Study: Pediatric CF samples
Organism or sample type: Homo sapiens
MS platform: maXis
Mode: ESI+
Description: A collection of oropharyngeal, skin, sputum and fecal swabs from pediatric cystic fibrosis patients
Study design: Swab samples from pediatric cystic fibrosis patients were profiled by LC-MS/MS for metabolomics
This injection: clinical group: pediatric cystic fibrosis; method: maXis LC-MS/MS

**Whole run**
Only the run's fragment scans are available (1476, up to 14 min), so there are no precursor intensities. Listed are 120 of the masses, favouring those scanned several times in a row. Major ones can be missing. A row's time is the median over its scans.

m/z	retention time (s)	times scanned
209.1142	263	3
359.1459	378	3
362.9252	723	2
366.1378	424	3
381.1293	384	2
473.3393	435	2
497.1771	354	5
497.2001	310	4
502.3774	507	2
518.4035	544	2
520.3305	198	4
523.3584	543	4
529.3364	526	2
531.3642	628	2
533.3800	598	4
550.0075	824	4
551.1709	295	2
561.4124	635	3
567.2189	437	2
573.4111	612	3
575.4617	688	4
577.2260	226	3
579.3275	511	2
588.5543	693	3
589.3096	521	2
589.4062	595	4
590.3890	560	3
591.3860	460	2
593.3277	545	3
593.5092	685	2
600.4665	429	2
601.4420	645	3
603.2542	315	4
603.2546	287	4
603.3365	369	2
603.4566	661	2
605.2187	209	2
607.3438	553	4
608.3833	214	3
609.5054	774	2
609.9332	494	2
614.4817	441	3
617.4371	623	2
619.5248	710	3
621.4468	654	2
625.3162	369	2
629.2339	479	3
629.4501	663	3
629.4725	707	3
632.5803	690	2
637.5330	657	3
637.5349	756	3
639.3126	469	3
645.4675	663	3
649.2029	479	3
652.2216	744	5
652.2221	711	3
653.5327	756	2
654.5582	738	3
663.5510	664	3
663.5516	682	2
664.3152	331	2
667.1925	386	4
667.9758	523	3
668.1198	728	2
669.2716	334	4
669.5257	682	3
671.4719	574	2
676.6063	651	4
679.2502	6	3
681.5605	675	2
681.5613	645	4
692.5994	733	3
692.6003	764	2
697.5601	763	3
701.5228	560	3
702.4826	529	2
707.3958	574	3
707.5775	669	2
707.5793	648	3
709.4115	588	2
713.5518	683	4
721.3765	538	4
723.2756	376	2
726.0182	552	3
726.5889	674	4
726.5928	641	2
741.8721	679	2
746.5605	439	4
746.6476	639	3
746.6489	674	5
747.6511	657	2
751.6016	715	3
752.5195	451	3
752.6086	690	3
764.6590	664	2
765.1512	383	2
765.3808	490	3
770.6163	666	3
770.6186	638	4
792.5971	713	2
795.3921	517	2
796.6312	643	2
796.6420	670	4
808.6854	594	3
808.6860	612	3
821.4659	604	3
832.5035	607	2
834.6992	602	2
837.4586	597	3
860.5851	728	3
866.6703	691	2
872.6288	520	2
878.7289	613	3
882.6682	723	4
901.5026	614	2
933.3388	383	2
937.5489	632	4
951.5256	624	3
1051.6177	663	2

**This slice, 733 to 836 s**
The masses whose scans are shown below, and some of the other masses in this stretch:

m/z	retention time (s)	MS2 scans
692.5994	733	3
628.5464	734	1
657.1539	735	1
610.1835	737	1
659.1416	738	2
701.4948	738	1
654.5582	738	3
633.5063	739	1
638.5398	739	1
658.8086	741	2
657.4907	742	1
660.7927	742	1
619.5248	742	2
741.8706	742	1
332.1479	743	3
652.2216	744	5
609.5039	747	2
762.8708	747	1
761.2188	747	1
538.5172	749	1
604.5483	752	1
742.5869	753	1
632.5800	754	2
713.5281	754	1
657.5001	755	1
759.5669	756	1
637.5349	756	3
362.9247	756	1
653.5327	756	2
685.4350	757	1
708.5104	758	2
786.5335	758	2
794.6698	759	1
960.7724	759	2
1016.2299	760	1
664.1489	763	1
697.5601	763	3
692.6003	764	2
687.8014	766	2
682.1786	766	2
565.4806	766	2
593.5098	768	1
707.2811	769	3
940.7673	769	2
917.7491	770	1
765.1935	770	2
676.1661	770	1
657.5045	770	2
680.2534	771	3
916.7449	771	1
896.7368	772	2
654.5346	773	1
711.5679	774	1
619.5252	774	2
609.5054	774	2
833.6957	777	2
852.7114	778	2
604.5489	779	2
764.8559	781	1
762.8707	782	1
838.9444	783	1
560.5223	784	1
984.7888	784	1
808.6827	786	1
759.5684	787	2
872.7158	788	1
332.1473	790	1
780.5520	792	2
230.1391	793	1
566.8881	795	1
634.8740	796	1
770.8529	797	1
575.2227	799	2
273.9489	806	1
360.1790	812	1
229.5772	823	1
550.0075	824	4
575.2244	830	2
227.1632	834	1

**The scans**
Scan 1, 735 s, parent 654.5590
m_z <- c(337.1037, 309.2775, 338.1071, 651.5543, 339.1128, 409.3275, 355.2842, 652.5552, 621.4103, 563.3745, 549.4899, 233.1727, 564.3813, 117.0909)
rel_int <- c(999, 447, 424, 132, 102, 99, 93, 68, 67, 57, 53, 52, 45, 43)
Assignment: Ion formula probably C37H77NNaO6+. This ion alone may not settle the call.

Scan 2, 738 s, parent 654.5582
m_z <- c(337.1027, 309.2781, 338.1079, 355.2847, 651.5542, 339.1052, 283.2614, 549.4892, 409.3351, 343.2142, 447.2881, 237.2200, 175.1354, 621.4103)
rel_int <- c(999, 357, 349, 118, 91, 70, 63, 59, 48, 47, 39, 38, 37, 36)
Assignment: Ion formula probably C37H77NNaO6+. This ion alone may not settle the call.

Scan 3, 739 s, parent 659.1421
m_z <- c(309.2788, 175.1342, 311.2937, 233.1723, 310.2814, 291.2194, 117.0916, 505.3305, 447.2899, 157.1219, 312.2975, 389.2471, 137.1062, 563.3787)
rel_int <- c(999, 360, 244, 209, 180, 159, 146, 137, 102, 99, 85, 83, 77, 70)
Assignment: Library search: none. Formula: undetermined. Small ions: 157.1219 C9H17O2+, 137.1062 C8H13N2+.

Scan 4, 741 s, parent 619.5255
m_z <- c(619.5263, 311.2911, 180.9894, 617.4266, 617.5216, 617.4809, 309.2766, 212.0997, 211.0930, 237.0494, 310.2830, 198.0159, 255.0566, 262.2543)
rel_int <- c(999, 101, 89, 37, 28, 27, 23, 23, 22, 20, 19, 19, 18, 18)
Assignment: Ion formula probably C39H71O5+. This scan alone may not settle the call.

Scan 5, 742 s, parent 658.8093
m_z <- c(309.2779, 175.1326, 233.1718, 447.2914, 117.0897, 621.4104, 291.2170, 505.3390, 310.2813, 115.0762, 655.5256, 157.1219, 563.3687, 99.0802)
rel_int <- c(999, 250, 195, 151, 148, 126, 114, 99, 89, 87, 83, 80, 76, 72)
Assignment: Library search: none. Formula: undetermined. Small ions: 157.1219 C9H17O2+, 99.0802 C6H11O+.

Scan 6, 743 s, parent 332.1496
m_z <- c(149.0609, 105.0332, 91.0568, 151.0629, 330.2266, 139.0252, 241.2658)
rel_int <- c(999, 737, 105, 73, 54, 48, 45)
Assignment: Ion formula C18H22NO5+; adduct and structure open. This scan alone may not settle the call.

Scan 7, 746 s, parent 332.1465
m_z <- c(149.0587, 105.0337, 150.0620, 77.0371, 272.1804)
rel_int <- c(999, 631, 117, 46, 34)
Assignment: Diethylene glycol dibenzoate, O=C(OCCOCCOC(=O)c1ccccc1)c1ccccc1; C18H18O5, [M+NH4]+. No standard was run.
Annotated peaks: m/z 105.0337 C7H5O+ benzoyl; m/z 149.0587 C9H9O2+
Structure candidates for C18H18O5 [M+NH4]+, most likely first: 0.97 Diethylene glycol dibenzoate, O=C(OCCOCCOC(=O)c1ccccc1)c1ccccc1; 0.03 other

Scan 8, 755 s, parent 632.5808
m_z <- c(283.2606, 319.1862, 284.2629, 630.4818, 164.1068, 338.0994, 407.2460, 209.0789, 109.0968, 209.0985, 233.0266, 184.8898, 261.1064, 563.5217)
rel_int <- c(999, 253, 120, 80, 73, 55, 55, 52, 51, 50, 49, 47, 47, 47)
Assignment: Ion formula C37H78NO6+; adduct and structure open. This scan alone may not settle the call.

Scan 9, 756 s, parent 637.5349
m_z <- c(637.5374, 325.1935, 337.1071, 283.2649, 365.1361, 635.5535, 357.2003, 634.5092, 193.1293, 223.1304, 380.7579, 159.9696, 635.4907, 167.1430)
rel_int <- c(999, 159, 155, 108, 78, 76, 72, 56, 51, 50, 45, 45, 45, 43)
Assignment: Ion formula probably C39H73O6+. This scan alone may not settle the call.

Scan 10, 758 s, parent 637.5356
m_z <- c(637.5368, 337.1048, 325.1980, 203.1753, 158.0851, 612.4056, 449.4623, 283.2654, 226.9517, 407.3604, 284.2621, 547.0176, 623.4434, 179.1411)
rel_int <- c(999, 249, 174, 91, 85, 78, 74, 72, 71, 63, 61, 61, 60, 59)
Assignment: Ion formula probably C39H73O6+. This scan alone may not settle the call.

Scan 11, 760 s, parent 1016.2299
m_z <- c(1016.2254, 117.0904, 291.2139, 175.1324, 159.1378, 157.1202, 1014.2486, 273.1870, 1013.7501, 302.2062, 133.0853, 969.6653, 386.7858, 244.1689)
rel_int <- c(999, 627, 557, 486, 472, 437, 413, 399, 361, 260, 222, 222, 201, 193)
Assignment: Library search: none. Formula: undetermined. Small ions: 159.1378 C9H19O2+.

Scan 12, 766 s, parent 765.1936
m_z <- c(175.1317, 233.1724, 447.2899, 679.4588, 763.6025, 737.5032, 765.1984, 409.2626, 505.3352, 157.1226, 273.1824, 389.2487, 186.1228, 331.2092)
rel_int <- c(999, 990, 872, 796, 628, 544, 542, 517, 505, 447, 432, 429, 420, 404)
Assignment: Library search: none. Formula: undetermined. Small ions: 157.1226 C9H17O2+.

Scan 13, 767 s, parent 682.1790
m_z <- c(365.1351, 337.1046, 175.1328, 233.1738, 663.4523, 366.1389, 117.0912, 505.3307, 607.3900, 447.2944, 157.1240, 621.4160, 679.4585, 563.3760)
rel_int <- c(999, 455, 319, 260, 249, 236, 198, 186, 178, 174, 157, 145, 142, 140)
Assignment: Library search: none. Formula: undetermined. Small ions: 117.0912 C6H13O2+.

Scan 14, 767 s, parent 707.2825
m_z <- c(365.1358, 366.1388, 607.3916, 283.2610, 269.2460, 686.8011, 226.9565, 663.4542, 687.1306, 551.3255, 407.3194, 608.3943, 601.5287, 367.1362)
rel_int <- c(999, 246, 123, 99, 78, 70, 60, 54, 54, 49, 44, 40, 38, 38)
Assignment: Ion formula probably C40H44NaO10+. This scan alone may not settle the call.
Annotated peaks: m/z 269.2460 C17H33O2+

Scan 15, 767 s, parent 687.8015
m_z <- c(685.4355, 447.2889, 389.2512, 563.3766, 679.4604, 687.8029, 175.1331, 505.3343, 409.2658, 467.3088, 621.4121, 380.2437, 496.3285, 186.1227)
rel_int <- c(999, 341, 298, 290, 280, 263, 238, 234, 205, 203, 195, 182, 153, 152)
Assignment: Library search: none. Formula: undetermined.

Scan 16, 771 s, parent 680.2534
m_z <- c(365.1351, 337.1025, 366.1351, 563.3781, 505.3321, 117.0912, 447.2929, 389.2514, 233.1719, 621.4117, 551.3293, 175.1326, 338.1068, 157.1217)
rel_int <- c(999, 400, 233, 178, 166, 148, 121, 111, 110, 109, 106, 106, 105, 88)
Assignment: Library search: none. Formula: undetermined. Small ions: 117.0912 C6H13O2+.

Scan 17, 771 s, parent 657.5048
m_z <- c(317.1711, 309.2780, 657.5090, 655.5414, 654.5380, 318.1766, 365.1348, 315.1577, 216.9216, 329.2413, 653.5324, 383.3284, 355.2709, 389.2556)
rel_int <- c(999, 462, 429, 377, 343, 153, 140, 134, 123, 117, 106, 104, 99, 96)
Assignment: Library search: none. Formula: undetermined.

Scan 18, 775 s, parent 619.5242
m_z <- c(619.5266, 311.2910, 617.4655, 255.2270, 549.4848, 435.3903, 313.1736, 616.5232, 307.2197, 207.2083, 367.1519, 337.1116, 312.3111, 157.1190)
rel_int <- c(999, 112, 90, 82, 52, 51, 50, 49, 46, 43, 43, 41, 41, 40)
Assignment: Ion formula probably C39H71O5+. This scan alone may not settle the call.

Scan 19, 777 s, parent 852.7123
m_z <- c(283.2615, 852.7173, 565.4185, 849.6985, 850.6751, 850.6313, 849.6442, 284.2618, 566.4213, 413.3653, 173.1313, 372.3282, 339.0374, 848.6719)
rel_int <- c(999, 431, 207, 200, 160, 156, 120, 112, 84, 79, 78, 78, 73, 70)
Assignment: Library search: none. Formula: undetermined. Small ions: 173.1313 C13H17+.

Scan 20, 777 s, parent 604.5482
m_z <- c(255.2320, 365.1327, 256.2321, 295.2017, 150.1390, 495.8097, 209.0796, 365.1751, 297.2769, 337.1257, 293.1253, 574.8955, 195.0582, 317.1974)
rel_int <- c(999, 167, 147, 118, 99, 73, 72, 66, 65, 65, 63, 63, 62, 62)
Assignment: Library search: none. Ranked ion formulas (unconfirmed): C35H74NO6+, score 0.13.

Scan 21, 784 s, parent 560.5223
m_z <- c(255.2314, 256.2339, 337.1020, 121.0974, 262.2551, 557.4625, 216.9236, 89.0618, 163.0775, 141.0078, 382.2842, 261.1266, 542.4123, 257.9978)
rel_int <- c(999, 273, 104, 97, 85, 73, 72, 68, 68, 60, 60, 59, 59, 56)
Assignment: C33H70NO5+; most likely C33H66O5 as [M+NH4]+. No structure assigned. This scan alone may not settle the call.
Annotated peaks: m/z 255.2314 C16H31O2+

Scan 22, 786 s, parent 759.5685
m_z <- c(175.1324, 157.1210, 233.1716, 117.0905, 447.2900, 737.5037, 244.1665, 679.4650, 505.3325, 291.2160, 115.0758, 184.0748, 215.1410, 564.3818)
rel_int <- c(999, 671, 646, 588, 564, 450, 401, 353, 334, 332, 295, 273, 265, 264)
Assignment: Ion formula probably C42H81NO8P+. The selected precursor is its M+1 isotope peak.

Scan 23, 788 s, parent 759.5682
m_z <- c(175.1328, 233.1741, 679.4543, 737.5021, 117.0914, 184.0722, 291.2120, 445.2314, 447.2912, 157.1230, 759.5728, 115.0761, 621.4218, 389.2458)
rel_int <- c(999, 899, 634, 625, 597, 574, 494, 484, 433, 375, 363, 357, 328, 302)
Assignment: Ion formula probably C42H81NO8P+. The selected precursor is its M+1 isotope peak.

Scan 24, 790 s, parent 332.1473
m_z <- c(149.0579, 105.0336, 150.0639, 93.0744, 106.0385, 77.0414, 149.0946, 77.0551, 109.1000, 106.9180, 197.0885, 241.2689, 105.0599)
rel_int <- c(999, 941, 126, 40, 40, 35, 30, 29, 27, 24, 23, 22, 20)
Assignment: Ion formula C18H22NO5+; adduct and structure open. This scan alone may not settle the call. Much of the strong signal is not assigned to this ion.

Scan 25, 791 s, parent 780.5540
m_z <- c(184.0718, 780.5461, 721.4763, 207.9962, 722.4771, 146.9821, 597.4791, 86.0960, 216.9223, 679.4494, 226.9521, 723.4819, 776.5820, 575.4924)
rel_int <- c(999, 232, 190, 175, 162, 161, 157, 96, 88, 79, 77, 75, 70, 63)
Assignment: C44H79NO8P+; most likely C44H78NO8P as [M+H]+. No structure assigned. Likely class: Glycerophospholipids.
Annotated peaks: m/z 86.0960 C5H12N+; m/z 184.0718 C5H15NO4P+; m/z 721.4763 C41H70O8P+ (C3H9N lost); m/z 722.4771 C40H69NO8P+ (C4H10 lost); m/z 780.5461 C44H79NO8P+ precursor

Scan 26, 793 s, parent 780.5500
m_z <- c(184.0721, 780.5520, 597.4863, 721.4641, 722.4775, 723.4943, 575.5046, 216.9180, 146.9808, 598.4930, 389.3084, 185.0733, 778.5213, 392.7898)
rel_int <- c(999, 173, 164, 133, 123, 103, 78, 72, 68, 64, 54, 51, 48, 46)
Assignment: C44H79NO8P+; most likely C44H78NO8P as [M+H]+. No structure assigned. Likely class: Glycerophospholipids.
Annotated peaks: m/z 184.0721 C5H15NO4P+; m/z 598.4930 C35H69NO4P+; m/z 723.4943 C41H72O8P+ (C3H7N lost); m/z 780.5520 C44H79NO8P+ precursor

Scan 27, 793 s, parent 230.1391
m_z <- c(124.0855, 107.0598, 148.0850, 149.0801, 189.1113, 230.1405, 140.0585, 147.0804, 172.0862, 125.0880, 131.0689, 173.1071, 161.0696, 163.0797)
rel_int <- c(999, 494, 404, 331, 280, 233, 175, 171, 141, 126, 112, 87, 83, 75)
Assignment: Ion formula probably C12H16N5+. This scan alone may not settle the call.

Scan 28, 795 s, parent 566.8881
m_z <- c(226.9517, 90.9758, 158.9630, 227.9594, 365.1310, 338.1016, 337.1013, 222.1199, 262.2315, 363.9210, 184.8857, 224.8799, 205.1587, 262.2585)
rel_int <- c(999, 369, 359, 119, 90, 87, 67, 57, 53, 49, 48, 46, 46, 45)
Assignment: Reads as salt cluster ion.

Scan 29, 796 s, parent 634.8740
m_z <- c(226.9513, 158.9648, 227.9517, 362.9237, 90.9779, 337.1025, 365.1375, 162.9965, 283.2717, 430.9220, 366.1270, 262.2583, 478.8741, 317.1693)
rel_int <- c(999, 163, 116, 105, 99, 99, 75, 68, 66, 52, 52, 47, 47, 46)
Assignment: Reads as salt cluster ion. This scan alone may not settle the call.

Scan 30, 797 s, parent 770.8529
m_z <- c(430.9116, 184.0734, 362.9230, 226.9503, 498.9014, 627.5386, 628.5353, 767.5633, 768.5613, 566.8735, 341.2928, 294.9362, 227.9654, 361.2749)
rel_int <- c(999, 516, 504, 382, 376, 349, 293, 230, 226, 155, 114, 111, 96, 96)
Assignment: Reads as salt cluster ion. This scan alone may not settle the call.

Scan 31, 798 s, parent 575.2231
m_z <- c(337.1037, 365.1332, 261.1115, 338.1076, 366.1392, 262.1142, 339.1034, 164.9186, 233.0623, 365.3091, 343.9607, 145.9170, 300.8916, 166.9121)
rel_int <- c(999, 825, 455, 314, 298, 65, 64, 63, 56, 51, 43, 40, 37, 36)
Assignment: C31H36NaO9+; most likely C31H36O9 as [M+Na]+. No structure assigned.
Annotated peaks: m/z 233.0623 C7H14NaO7+; m/z 261.1115 C15H17O4+; m/z 337.1037 C18H18NaO5+; m/z 339.1034 C14H20NaO8+; m/z 365.1332 C20H22NaO5+

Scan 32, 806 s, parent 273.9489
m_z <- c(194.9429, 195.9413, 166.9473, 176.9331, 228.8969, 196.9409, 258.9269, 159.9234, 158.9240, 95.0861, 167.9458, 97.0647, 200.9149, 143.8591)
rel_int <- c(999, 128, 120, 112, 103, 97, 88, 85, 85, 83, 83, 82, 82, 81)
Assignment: Reads as inorganic or metal-containing ion.

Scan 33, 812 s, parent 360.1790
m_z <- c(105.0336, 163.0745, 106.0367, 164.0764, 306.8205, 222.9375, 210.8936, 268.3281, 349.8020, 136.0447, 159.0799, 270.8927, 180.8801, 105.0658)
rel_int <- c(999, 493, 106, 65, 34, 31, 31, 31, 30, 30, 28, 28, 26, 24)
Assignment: Ion formula probably C20H26NO5+. This scan alone may not settle the call.
Annotated peaks: m/z 105.0336 C7H5O+; m/z 163.0745 C10H11O2+

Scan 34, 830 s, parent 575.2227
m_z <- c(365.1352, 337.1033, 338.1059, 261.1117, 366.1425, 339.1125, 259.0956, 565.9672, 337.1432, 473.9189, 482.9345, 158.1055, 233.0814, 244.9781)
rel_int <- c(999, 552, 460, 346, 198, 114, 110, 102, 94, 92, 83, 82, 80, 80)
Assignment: C31H36NaO9+; most likely C31H36O9 as [M+Na]+. No structure assigned.
Annotated peaks: m/z 259.0956 C15H15O4+; m/z 261.1117 C15H17O4+; m/z 337.1033 C18H18NaO5+; m/z 337.1432 C21H21O4+; m/z 365.1352 C20H22NaO5+; m/z 366.1425 C20H23NaO5+•

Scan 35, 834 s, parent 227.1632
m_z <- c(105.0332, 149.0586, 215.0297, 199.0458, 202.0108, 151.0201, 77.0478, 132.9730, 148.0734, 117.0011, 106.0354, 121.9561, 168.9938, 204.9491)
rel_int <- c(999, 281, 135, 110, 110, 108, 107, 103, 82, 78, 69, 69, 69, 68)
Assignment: Ion formula probably C13H23O3+.
Annotated peaks: m/z 105.0332 C7H5O+
Structure candidates for C13H22O3 [M+H]+, most likely first: 0.08 Methyl dihydrojasmonate, CCCCCC1C(=O)CCC1CC(=O)OC; 0.04 bis(1-ethylcyclobutyl) carbonate, CCC1(OC(=O)OC2(CC)CCC2)CCC1; 0.04 CC1CCC2C(C)C(O)CCC2(C)OC1=O; 0.84 other

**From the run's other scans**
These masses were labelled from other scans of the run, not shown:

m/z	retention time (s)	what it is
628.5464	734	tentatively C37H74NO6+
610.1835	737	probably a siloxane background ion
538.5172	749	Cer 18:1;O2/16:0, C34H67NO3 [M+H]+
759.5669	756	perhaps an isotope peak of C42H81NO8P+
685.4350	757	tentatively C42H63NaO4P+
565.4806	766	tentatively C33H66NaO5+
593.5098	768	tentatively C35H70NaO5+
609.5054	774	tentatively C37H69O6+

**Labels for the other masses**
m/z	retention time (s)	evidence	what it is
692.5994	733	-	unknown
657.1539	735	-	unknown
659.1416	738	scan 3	unknown
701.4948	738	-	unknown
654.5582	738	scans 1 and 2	tentatively C37H77NNaO6+
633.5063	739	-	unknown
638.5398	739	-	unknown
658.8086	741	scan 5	unknown
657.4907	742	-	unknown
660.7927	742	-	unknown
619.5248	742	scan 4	tentatively C39H71O5+
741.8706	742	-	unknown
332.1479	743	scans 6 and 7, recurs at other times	Diethylene glycol dibenzoate, C18H18O5 [M+NH4]+, usually a lab contaminant (perhaps background, or a peak's tail)
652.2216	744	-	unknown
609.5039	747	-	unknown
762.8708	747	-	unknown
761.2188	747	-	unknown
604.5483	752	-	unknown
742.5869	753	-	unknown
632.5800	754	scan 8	probably C37H78NO6+
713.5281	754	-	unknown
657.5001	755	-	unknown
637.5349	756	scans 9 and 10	tentatively C39H73O6+
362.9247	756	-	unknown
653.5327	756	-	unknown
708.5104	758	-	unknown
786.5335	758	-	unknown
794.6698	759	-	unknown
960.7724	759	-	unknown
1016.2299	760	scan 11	unknown
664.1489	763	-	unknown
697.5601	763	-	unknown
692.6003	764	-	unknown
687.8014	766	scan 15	unknown
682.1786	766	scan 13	unknown
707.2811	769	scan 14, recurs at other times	tentatively C40H44NaO10+ (perhaps background, or a peak's tail)
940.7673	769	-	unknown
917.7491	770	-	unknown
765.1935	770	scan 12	unknown
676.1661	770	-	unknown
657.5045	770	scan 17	unknown
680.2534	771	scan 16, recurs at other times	unknown (perhaps background, or a peak's tail)
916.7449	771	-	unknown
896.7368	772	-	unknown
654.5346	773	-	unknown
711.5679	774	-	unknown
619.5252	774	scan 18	tentatively C39H71O5+
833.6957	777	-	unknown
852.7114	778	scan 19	unknown
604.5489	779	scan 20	unknown
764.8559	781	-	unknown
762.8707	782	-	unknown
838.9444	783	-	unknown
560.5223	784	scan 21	probably C33H66O5 [M+NH4]+
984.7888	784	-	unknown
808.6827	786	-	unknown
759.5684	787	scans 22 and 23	perhaps an isotope peak of C42H81NO8P+
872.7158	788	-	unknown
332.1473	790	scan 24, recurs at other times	probably C18H22NO5+ (the spectrum may be mixed) (perhaps background, or a peak's tail)
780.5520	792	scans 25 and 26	probably C44H78NO8P [M+H]+
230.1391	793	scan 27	tentatively C12H16N5+
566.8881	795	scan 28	probably a salt cluster ion
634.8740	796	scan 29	probably a salt cluster ion
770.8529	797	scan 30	probably a salt cluster ion
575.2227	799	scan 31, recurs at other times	probably C31H36O9 [M+Na]+ (perhaps background, or a peak's tail)
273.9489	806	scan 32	probably an inorganic or metal-containing ion
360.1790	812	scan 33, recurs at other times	tentatively C20H26NO5+ (perhaps background, or a peak's tail)
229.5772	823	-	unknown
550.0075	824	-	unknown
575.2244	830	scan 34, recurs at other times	probably C31H36O9 [M+Na]+ (perhaps background, or a peak's tail)
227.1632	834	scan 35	tentatively C13H23O3+